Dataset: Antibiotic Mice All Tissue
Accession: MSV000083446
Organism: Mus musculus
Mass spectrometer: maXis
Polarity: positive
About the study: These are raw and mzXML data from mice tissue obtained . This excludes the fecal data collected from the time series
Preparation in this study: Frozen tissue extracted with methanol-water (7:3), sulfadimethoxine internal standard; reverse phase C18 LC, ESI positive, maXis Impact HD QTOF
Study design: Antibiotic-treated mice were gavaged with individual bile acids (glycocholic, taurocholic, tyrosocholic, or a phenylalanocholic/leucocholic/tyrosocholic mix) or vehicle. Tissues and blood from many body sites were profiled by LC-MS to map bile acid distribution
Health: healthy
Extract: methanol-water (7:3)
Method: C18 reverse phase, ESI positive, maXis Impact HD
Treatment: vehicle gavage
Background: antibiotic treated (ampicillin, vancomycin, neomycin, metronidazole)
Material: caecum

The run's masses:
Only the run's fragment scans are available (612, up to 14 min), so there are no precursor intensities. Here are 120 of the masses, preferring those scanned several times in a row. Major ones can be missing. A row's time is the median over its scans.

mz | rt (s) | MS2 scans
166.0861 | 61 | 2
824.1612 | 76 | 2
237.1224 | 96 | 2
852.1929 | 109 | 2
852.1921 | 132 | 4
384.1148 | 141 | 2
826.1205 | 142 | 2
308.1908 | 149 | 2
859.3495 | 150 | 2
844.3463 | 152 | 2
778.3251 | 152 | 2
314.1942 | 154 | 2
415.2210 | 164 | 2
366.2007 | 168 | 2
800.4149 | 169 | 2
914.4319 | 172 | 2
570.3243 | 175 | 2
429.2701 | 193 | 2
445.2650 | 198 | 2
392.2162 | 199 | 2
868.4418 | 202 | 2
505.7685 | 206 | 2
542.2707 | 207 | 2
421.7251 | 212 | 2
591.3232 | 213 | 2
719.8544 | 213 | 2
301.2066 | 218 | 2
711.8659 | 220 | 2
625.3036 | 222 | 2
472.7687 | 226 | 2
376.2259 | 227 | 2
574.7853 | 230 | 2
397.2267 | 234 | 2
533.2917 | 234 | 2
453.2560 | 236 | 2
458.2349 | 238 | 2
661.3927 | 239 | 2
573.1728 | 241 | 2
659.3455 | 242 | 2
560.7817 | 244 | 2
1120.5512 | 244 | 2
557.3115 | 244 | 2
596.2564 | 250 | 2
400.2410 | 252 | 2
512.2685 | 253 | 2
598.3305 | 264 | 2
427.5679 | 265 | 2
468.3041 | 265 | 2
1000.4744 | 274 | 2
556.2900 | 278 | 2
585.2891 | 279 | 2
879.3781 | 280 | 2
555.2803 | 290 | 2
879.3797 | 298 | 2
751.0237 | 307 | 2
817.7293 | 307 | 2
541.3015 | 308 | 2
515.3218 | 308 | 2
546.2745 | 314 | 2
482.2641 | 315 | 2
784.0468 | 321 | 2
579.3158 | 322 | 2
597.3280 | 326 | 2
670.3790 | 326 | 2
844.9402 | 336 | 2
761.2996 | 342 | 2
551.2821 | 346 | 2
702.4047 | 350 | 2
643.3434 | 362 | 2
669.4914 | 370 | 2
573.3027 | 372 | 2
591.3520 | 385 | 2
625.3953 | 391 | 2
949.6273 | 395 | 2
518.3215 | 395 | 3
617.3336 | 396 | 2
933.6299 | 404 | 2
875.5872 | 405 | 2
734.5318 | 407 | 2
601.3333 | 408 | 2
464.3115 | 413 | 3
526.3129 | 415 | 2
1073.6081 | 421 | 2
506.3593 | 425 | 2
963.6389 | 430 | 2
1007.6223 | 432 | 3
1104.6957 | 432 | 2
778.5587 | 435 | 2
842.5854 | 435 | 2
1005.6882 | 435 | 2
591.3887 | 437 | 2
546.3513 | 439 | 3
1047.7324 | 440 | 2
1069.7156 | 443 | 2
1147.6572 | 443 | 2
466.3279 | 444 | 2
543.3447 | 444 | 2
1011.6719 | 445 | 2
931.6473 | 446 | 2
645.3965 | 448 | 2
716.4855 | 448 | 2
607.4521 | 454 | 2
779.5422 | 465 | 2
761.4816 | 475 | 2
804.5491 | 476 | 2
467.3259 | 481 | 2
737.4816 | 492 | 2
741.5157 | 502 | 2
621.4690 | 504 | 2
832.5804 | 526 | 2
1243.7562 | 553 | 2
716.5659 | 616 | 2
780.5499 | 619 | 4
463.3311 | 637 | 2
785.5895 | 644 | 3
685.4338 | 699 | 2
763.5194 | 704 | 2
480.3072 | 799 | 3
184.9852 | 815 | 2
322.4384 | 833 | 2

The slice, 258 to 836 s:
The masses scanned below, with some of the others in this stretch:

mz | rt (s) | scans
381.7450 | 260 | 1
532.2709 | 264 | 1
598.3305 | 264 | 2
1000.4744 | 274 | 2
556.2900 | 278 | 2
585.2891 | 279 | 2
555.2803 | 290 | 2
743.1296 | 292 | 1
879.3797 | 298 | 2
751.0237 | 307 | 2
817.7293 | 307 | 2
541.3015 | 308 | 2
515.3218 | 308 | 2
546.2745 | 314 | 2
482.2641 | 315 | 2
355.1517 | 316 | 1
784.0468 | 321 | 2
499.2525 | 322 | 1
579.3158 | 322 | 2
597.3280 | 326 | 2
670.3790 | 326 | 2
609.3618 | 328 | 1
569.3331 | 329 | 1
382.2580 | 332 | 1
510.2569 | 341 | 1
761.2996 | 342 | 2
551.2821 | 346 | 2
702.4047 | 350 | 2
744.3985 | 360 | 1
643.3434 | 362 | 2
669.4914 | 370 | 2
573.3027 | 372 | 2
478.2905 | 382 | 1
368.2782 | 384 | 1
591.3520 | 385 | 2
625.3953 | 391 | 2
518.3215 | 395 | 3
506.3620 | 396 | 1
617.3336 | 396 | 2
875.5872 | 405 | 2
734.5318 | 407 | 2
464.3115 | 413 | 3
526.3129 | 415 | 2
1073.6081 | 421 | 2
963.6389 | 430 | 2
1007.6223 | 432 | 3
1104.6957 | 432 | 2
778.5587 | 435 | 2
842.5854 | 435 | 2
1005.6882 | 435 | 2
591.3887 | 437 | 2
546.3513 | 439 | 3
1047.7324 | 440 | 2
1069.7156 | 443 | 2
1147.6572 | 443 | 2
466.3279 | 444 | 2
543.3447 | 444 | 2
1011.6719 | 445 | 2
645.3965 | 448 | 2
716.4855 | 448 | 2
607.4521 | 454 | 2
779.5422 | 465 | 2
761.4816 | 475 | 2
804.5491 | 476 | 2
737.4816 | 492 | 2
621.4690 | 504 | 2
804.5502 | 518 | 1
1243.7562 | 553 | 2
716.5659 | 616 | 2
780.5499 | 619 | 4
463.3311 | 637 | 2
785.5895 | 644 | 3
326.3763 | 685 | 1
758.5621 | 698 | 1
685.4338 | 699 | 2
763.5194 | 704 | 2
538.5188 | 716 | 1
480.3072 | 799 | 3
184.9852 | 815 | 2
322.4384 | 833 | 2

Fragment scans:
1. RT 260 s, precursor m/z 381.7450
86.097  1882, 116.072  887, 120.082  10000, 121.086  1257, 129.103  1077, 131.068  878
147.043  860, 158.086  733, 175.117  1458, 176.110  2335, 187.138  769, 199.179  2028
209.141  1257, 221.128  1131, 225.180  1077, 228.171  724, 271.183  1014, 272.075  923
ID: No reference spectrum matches. No confident formula. Low-mass fragments fit 116.072 C5H10NO2+, 86.097 C5H12N+. Possible markers: 86.097 (leucine or isoleucine immonium).

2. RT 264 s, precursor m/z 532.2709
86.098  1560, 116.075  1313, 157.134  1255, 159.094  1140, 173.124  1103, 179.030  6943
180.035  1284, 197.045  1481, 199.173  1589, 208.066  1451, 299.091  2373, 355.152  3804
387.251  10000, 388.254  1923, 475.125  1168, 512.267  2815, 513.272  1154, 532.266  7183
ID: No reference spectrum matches. No confident formula. Losses from the precursor: HF to 512.267. Low-mass fragments fit 86.098 C5H12N+. Possible markers: 86.098 (leucine or isoleucine immonium).

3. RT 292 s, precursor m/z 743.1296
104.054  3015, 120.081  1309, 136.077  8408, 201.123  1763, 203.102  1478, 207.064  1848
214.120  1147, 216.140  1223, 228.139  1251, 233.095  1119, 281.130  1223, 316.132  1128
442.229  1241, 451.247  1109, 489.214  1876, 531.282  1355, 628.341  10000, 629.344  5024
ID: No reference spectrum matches. No confident formula. Low-mass fragments fit 136.077 C8H10NO+. Possible markers: 136.077 (tyrosine immonium).

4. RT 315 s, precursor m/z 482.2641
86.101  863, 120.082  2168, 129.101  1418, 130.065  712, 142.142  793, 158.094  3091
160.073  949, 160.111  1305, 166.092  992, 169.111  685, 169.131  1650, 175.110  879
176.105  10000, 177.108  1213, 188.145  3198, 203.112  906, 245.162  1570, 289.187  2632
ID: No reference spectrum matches. No confident formula. Low-mass fragments fit 130.065 C9H8N+.

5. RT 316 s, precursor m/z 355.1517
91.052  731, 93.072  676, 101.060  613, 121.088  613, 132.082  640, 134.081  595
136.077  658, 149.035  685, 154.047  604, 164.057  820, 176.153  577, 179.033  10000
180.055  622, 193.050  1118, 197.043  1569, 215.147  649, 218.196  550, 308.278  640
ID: Ion C21H23O5+, likely [M+H]+ of C21H22O5; structure open. (p = 0.84). Likely class: Flavonoids.
Structure candidates for C21H22O5 [M+H]+, most likely first: 34% isoxanthohumol, COc1cc(O)c(CC=C(C)C)c2c1C(=O)CC(c1ccc(O)cc1)O2 | 8% Mundulea flavanone B, COc1cc(O)c2c(c1CC=C(C)C)OC(c1ccc(O)cc1)CC2=O | 58% other
Peak assignments: 197.043: C9H9O5+ | 193.050: C10H9O4+ | 179.033: C9H7O4+ | 101.060: C5H9O2+

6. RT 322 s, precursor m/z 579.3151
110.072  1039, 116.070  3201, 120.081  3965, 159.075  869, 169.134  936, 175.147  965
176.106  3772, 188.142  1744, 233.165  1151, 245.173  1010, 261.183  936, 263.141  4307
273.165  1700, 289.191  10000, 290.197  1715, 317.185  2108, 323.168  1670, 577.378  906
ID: Ion C32H43N4O6+, likely [M+H]+ of C32H42N4O6; structure open. A better scan would help confirm this. (p = 0.77).
Peak assignments: 323.168: C24H21N+• | 317.185: C18H25N2O3+ | 289.191: C17H25N2O2+ | 273.165: C21H21+ | 263.141: C14H19N2O3+ | 233.165: C14H21N2O+ | 188.142: C13H18N+ | 175.147: C13H19+ | 169.134: C9H17N2O+ | 116.070: C5H10NO2+ | 110.072: C5H8N3+

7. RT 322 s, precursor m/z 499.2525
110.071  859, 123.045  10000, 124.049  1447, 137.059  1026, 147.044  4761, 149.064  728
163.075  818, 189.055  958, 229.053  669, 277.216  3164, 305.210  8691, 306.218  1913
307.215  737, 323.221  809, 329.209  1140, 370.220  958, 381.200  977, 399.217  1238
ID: Ion C25H39O10+, likely [M+H]+ of C25H38O10; structure open. (p = 0.91).
Peak assignments: 399.217: C24H31O5+ | 323.221: C19H31O4+ | 306.218: C19H30O3+• | 305.210: C19H29O3+ | 277.216: C18H29O2+ | 189.055: C11H9O3+ | 163.075: C10H11O2+ | 147.044: C9H7O2+ | 137.059: C8H9O2+ | 123.045: C7H7O2+

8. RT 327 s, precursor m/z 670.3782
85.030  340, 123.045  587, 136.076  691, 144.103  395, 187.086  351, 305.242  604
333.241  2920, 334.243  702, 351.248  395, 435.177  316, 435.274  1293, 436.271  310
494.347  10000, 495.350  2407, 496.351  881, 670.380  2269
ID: Ion C34H56NO12+, likely [M+H]+ of C34H55NO12; structure open. (p = 0.87).
Structure candidates for C34H55NO12 [M+H]+, most likely first: 22% C[N+](C)(C)CC(CC(=O)[O-])OC(=O)CCCCCCCCCCCCCCc1cc(O)cc(OC2OC(C(=O)O)C(O)C(O)C2O)c1 (in silico) | 78% other
Peak assignments: 670.380: precursor | 494.347: C28H48NO6+ | 435.274: C25H39O6+ | 333.241: C21H33O3+ | 136.076: C8H10NO+ | 123.045: C7H7O2+

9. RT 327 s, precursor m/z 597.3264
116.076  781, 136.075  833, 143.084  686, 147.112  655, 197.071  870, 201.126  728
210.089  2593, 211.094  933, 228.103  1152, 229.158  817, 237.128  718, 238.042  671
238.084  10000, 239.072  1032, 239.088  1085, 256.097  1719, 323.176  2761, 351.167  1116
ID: Tentative composition C32H45N4O7+. This ion alone may not settle the call. (p = 0.73).
Peak assignments: 351.167: C16H23N4O5+ | 323.176: C20H23N2O2+ | 256.097: C15H14NO3+ | 239.072: C15H11O3+ | 237.128: C17H17O+ | 229.158: C16H21O+ | 228.103: C14H14NO2+ | 197.071: C12H9N2O+ | 147.112: C6H15N2O2+ | 143.084: C11H11+ | 136.075: C8H10NO+

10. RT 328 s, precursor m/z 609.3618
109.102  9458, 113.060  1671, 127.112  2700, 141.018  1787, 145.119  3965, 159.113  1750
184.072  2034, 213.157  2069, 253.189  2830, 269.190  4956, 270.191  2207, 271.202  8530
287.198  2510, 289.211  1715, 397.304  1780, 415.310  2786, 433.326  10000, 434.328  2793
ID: Tentative composition C33H53O10+. A better scan would help confirm this. Much of the strong signal is not assigned to this ion.

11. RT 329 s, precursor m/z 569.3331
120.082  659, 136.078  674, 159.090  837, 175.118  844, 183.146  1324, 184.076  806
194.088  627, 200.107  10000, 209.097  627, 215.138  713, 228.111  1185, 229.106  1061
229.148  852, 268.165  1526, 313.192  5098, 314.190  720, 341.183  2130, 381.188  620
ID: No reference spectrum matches. No confident formula.

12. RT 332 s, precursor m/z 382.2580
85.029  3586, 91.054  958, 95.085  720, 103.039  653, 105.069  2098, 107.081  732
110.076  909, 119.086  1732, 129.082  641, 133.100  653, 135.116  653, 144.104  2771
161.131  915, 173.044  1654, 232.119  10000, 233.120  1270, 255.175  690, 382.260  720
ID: A weak lead: CAR 14:3;O, C21H35NO5, [M+H]+. (p = 0.55).
Peak assignments: 382.260: precursor | 255.175: C18H23O+ | 232.119: C10H18NO5+ | 173.044: C7H9O5+ | 135.116: C10H15+ | 119.086: C9H11+ | 105.069: C8H9+ | 103.039: C4H7O3+ | 95.085: C7H11+ | 91.054: C7H7+ | 85.029: C4H5O2+

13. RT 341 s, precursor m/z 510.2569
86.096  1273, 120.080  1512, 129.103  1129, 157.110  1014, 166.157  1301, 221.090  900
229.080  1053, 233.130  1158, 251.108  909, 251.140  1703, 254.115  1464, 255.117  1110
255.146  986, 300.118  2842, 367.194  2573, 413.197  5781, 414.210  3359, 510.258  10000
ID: Tentative composition C26H37N3NaO6+. This ion alone may not settle the call. (p = 0.73).
Peak assignments: 510.258: precursor | 414.210: C21H31N2NaO5+• | 413.197: C24H29O6+ (C2H8N3Na lost) | 255.146: C14H20N2NaO+ | 255.117: C20H15+ | 251.108: C17H15O2+ | 221.090: C9H14N2NaO3+ | 166.157: C9H21NNa+ | 129.103: C6H13N2O+ | 86.096: C5H12N+

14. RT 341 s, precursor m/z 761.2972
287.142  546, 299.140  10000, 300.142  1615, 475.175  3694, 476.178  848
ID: Tentatively Bilirubin glucuronide, C=CC1=C(C)C(=Cc2[nH]c(Cc3[nH]c(C=C4NC(=O)C(C)=C4C=C)c(C)c3CCC(=O)O)c(CCC(=O)OC3OC(C(=O)O)C(O)C(O)C3O)c2C)NC1=O or a related isomer (C39H44N4O12, [M+H]+). (p = 0.53). Likely class: Tetrapyrroles and derivatives.
Structure candidates for C39H44N4O12 [M+H]+, most likely first: 23% Bilirubin glucuronide, C=CC1=C(C)C(=Cc2[nH]c(Cc3[nH]c(C=C4NC(=O)C(C)=C4C=C)c(C)c3CCC(=O)O)c(CCC(=O)OC3OC(C(=O)O)C(O)C(O)C3O)c2C)NC1=O | 21% mono(glucosyluronic acid)bilirubin, C=CC1=C(C)C(=Cc2[nH]c(Cc3[nH]c(C=C4NC(=O)C(C)=C4C=C)c(C)c3CCC(=O)OC3OC(C(=O)O)C(O)C(O)C3O)c(CCC(=O)O)c2C)NC1=O | 3% C=CC1=C(C)C(=Cc2[nH]c(Cc3[nH]c(C=C4NC(=O)C(C)=C4C=C)c(C)c3CCC(=O)O)c(CCC(=O)OC3C(O)C(O)OC(C(=O)O)C3O)c2C)NC1=O | 3% C=CC1=C(C)C(=Cc2[nH]c(Cc3[nH]c(C=C4NC(=O)C(C)=C4C=C)c(C)c3CCC(=O)O)c(CCC(=O)OC3C(O)OC(C(=O)O)C(O)C3O)c2C)NC1=O | 50% other
Peak assignments: 299.140: C17H19N2O3+

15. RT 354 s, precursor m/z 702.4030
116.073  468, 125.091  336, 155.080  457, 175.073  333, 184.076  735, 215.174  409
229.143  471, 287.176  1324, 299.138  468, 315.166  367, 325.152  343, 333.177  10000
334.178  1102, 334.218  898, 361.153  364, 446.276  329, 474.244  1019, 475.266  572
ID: Formula C41H48FN9O ([M+H]+), rings plus double bonds: 22. No structure assigned.
Peak assignments: 474.244: C26H29FN7O+ | 334.218: C23H28NO+ | 333.177: C22H22FN2+ | 299.138: C13H15N8O+ | 287.176: C10H20FN8O+ | 229.143: C13H17N4+ | 184.076: C12H10NO+

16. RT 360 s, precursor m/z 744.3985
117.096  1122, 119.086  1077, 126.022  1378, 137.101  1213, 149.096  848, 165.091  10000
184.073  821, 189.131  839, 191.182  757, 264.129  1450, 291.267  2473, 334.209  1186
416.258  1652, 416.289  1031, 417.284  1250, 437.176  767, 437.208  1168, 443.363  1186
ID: Ion C37H62NO12S+, likely [M+H]+ of C37H61NO12S; structure open. A better scan would help confirm this. (p = 0.80).
Structure candidates for C37H61NO12S [M+H]+, most likely first: 15% Cc1c(C)c2c(c(C)c1OC1OC(C(=O)O)C(O)C(O)C1O)CCC(C)(CCCC(C)CCCC(C)CCCC(C)C(=O)NCCS(=O)(=O)O)O2 (in silico) | 85% other
Peak assignments: 416.289: C26H40O4+• | 291.267: C20H35O+ | 189.131: C10H21OS+ | 165.091: C10H13O2+ | 149.096: C10H13O+ | 126.022: C2H8NO3S+ | 119.086: C9H11+

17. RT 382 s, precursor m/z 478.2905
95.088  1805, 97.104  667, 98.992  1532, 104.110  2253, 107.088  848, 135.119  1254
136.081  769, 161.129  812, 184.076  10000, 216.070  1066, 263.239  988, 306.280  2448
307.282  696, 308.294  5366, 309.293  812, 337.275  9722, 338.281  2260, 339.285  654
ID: The ion is C23H45NO7P+. (p = 1.00). Likely class: Glycerophospholipids.
Peak assignments: 338.281: C17H41NO3P+ | 337.275: C21H37O3+ | 308.294: C20H38NO+ | 306.280: C20H36NO+ | 263.239: C18H31O+ | 184.076: C12H10NO+

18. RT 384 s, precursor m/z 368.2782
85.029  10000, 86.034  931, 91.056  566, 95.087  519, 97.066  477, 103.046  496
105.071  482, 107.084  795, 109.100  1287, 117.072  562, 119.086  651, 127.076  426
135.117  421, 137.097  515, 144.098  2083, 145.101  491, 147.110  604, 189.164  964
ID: The ion is C21H38NO4+. (p = 1.00). Likely class: Fatty Acyls.
Peak assignments: 189.164: C14H21+ | 137.097: C9H13O+ | 135.117: C10H15+ | 127.076: C7H11O2+ | 119.086: C9H11+ | 109.100: C8H13+ | 105.071: C8H9+ | 97.066: C6H9O+ | 85.029: C4H5O2+

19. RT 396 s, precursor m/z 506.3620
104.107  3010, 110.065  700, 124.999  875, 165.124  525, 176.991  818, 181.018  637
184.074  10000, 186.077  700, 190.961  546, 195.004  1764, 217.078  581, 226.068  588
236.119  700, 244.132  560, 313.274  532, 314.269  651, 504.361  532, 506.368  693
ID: Ion C26H53NO6P+, likely [M+H]+ of C26H52NO6P; structure open. (p = 0.90). Likely class: Glycerophospholipids.
Peak assignments: 314.269: C18H36NO3+ | 313.274: C19H37O3+ | 124.999: C2H6O4P+ | 104.107: C5H14NO+

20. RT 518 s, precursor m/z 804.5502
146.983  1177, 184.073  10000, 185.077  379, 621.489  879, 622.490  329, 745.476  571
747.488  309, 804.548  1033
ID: Lipid PC 38:7 (C46H78NO8P, [M+H]+); chains and positions are not fixed. (p = 0.94).
Peak assignments: 745.476: C43H70O8P+ (C3H9N lost) | 184.073: C5H15NO4P+

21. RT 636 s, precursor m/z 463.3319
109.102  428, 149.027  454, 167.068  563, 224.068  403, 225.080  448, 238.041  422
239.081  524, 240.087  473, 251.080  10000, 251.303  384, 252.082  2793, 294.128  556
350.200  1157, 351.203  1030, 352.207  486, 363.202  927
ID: Tentatively 1,4-bis(octylamino)anthracene-9,10-dione, CCCCCCCCNc1ccc(NCCCCCCCC)c2c1C(=O)c1ccccc1C2=O or a related isomer (C30H42N2O2, [M+H]+). (p = 0.52). Likely class: Anthracenes.
Peak assignments: 350.200: C22H26N2O2+• | 251.080: C15H11N2O2+ | 239.081: C14H11N2O2+ | 109.102: C8H13+

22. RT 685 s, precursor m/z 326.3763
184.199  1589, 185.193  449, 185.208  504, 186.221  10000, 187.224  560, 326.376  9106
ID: [M]+ of C22H48N: Didecyl-dimethylammonium, CCCCCCCCCC[N+](C)(C)CCCCCCCCCC, or an isomer much like it. (p = 0.91). Likely class: Organonitrogen compounds.
Peak assignments: 326.376: precursor | 186.221: C12H28N+

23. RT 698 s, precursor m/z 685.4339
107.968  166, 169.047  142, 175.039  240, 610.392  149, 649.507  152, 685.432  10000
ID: Tentative composition C42H63NaO4P+. This ion alone may not settle the call.

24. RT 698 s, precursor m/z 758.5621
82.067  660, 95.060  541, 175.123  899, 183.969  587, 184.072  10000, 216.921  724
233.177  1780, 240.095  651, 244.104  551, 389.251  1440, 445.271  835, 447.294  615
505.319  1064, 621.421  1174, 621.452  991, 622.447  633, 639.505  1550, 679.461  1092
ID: A weak lead: PC 34:2, C42H80NO8P, [M+H]+. A better scan would help confirm this. (p = 0.56).
Peak assignments: 622.447: C32H65NO8P+ | 621.452: C33H66O8P+ | 445.271: C23H42O6P+ | 233.177: C12H25O4+ | 184.072: C5H15NO4P+

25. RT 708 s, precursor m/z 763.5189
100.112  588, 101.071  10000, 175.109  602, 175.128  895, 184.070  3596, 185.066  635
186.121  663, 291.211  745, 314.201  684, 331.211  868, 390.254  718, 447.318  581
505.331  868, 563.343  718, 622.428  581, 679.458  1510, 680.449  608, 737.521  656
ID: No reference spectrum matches. No confident formula. Low-mass fragments fit 101.071 C4H9N2O+, 100.112 C6H14N+.

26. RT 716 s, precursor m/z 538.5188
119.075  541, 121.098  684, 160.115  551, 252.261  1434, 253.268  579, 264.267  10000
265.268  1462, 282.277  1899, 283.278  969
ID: Fragments are those of a ceramide. Mass fits Cer 18:1;O2/16:0, C34H67NO3, as [M+H]+.
Peak assignments: 264.267: C18H34N+

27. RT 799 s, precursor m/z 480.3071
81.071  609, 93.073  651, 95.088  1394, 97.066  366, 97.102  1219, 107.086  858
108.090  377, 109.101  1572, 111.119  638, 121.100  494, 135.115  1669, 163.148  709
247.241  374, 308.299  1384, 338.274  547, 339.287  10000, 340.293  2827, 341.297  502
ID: Fragments are those of a lysophosphatidylethanolamine. Mass fits LPE 18:1, C23H46NO7P, as [M+H]+. The chain is known only by its carbons and double bonds.
Peak assignments: 339.287: C21H39O3+ | 163.148: C12H19+ | 121.100: C9H13+ | 109.101: C8H13+ | 107.086: C8H11+ | 97.102: C7H13+ | 81.071: C6H9+

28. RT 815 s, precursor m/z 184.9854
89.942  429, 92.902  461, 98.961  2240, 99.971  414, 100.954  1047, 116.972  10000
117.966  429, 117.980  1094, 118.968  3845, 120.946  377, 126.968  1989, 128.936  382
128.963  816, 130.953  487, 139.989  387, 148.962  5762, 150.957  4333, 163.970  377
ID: Reads as inorganic or metal-containing ion. (p = 0.80)

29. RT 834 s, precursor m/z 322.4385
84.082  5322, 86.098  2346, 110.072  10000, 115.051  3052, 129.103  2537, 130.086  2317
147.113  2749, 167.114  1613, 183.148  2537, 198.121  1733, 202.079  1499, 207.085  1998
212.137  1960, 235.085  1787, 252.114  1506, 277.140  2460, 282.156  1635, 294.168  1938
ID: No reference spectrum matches. No confident formula.

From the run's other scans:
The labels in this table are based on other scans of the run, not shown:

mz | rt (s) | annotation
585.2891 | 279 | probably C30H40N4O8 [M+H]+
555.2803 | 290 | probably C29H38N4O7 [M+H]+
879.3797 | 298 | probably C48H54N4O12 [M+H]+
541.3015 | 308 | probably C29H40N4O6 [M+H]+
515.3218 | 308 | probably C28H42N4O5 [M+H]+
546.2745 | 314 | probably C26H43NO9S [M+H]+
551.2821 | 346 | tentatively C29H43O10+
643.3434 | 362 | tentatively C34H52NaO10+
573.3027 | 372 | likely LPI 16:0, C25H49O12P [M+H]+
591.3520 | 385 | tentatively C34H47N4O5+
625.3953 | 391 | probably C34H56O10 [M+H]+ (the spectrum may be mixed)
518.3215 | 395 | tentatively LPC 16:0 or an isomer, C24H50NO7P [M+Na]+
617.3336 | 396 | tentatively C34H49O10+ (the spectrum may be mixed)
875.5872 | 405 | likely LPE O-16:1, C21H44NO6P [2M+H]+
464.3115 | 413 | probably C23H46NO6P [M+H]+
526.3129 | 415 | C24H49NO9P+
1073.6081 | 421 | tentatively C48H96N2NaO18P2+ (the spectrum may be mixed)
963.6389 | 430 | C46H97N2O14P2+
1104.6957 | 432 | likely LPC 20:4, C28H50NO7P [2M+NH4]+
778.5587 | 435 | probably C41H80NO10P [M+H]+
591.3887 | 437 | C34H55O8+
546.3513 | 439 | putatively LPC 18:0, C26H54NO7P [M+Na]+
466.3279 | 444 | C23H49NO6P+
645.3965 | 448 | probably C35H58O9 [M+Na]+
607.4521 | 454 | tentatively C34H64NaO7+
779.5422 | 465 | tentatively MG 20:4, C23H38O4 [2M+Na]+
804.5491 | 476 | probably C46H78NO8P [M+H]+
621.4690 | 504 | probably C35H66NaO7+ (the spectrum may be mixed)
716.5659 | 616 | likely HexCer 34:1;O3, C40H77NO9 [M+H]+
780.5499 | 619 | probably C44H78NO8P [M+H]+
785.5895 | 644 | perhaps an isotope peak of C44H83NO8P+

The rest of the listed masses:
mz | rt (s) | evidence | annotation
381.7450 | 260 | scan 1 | unlabelled
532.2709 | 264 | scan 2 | unlabelled
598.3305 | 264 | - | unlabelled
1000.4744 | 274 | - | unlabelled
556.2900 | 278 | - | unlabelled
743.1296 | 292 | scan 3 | unlabelled
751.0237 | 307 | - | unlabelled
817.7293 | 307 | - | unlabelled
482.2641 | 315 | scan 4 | unlabelled
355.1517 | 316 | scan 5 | probably C21H22O5 [M+H]+
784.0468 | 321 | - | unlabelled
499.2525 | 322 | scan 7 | probably C25H38O10 [M+H]+
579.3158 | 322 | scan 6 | probably C32H42N4O6 [M+H]+
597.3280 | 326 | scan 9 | tentatively C32H45N4O7+
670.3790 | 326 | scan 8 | probably C34H55NO12 [M+H]+
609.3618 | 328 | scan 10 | tentatively C33H53O10+ (the spectrum may be mixed)
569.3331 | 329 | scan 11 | unlabelled
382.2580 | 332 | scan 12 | tentatively CAR 14:3;O, C21H35NO5 [M+H]+
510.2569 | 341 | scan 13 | tentatively C26H37N3NaO6+
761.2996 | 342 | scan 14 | tentatively Bilirubin glucuronide or an isomer, C39H44N4O12 [M+H]+
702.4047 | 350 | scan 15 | probably C41H48FN9O [M+H]+
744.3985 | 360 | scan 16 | probably C37H61NO12S [M+H]+
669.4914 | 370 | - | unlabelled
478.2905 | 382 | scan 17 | C23H45NO7P+
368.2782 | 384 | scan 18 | C21H38NO4+
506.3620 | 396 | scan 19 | probably C26H52NO6P [M+H]+
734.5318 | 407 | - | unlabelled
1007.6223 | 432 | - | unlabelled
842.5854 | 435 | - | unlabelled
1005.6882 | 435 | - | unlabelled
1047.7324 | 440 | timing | probably [2M+H]+ of the molecule that gives 546.3513 (putatively LPC 18:0)
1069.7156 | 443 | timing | probably [2M+Na]+ of the molecule that gives 546.3513 (putatively LPC 18:0)
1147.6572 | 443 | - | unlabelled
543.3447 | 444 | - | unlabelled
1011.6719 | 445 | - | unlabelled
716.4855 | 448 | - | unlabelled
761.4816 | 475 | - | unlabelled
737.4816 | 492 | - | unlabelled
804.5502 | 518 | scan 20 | PC 38:7, C46H78NO8P [M+H]+
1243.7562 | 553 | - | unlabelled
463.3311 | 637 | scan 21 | tentatively 1,4-bis(octylamino)anthracene-9,10-dione or an isomer, C30H42N2O2 [M+H]+, usually a lab contaminant
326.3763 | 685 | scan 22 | Didecyl-dimethylammonium or an isomer, C22H48N [M]+, usually a lab contaminant
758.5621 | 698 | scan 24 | tentatively PC 34:2, C42H80NO8P [M+H]+
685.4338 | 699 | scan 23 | tentatively C42H63NaO4P+
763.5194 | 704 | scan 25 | unlabelled
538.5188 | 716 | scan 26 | Cer 18:1;O2/16:0, C34H67NO3 [M+H]+
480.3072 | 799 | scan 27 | LPE 18:1, C23H46NO7P [M+H]+
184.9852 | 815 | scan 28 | probably an inorganic or metal-containing ion
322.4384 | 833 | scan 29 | unlabelled

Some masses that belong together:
- At 439 s, 3 masses probably come from one molecule, putatively LPC 18:0 (C26H54NO7P): 546.3513 [M+Na]+, 1047.7324 [2M+H]+ and 1069.7156 [2M+Na]+.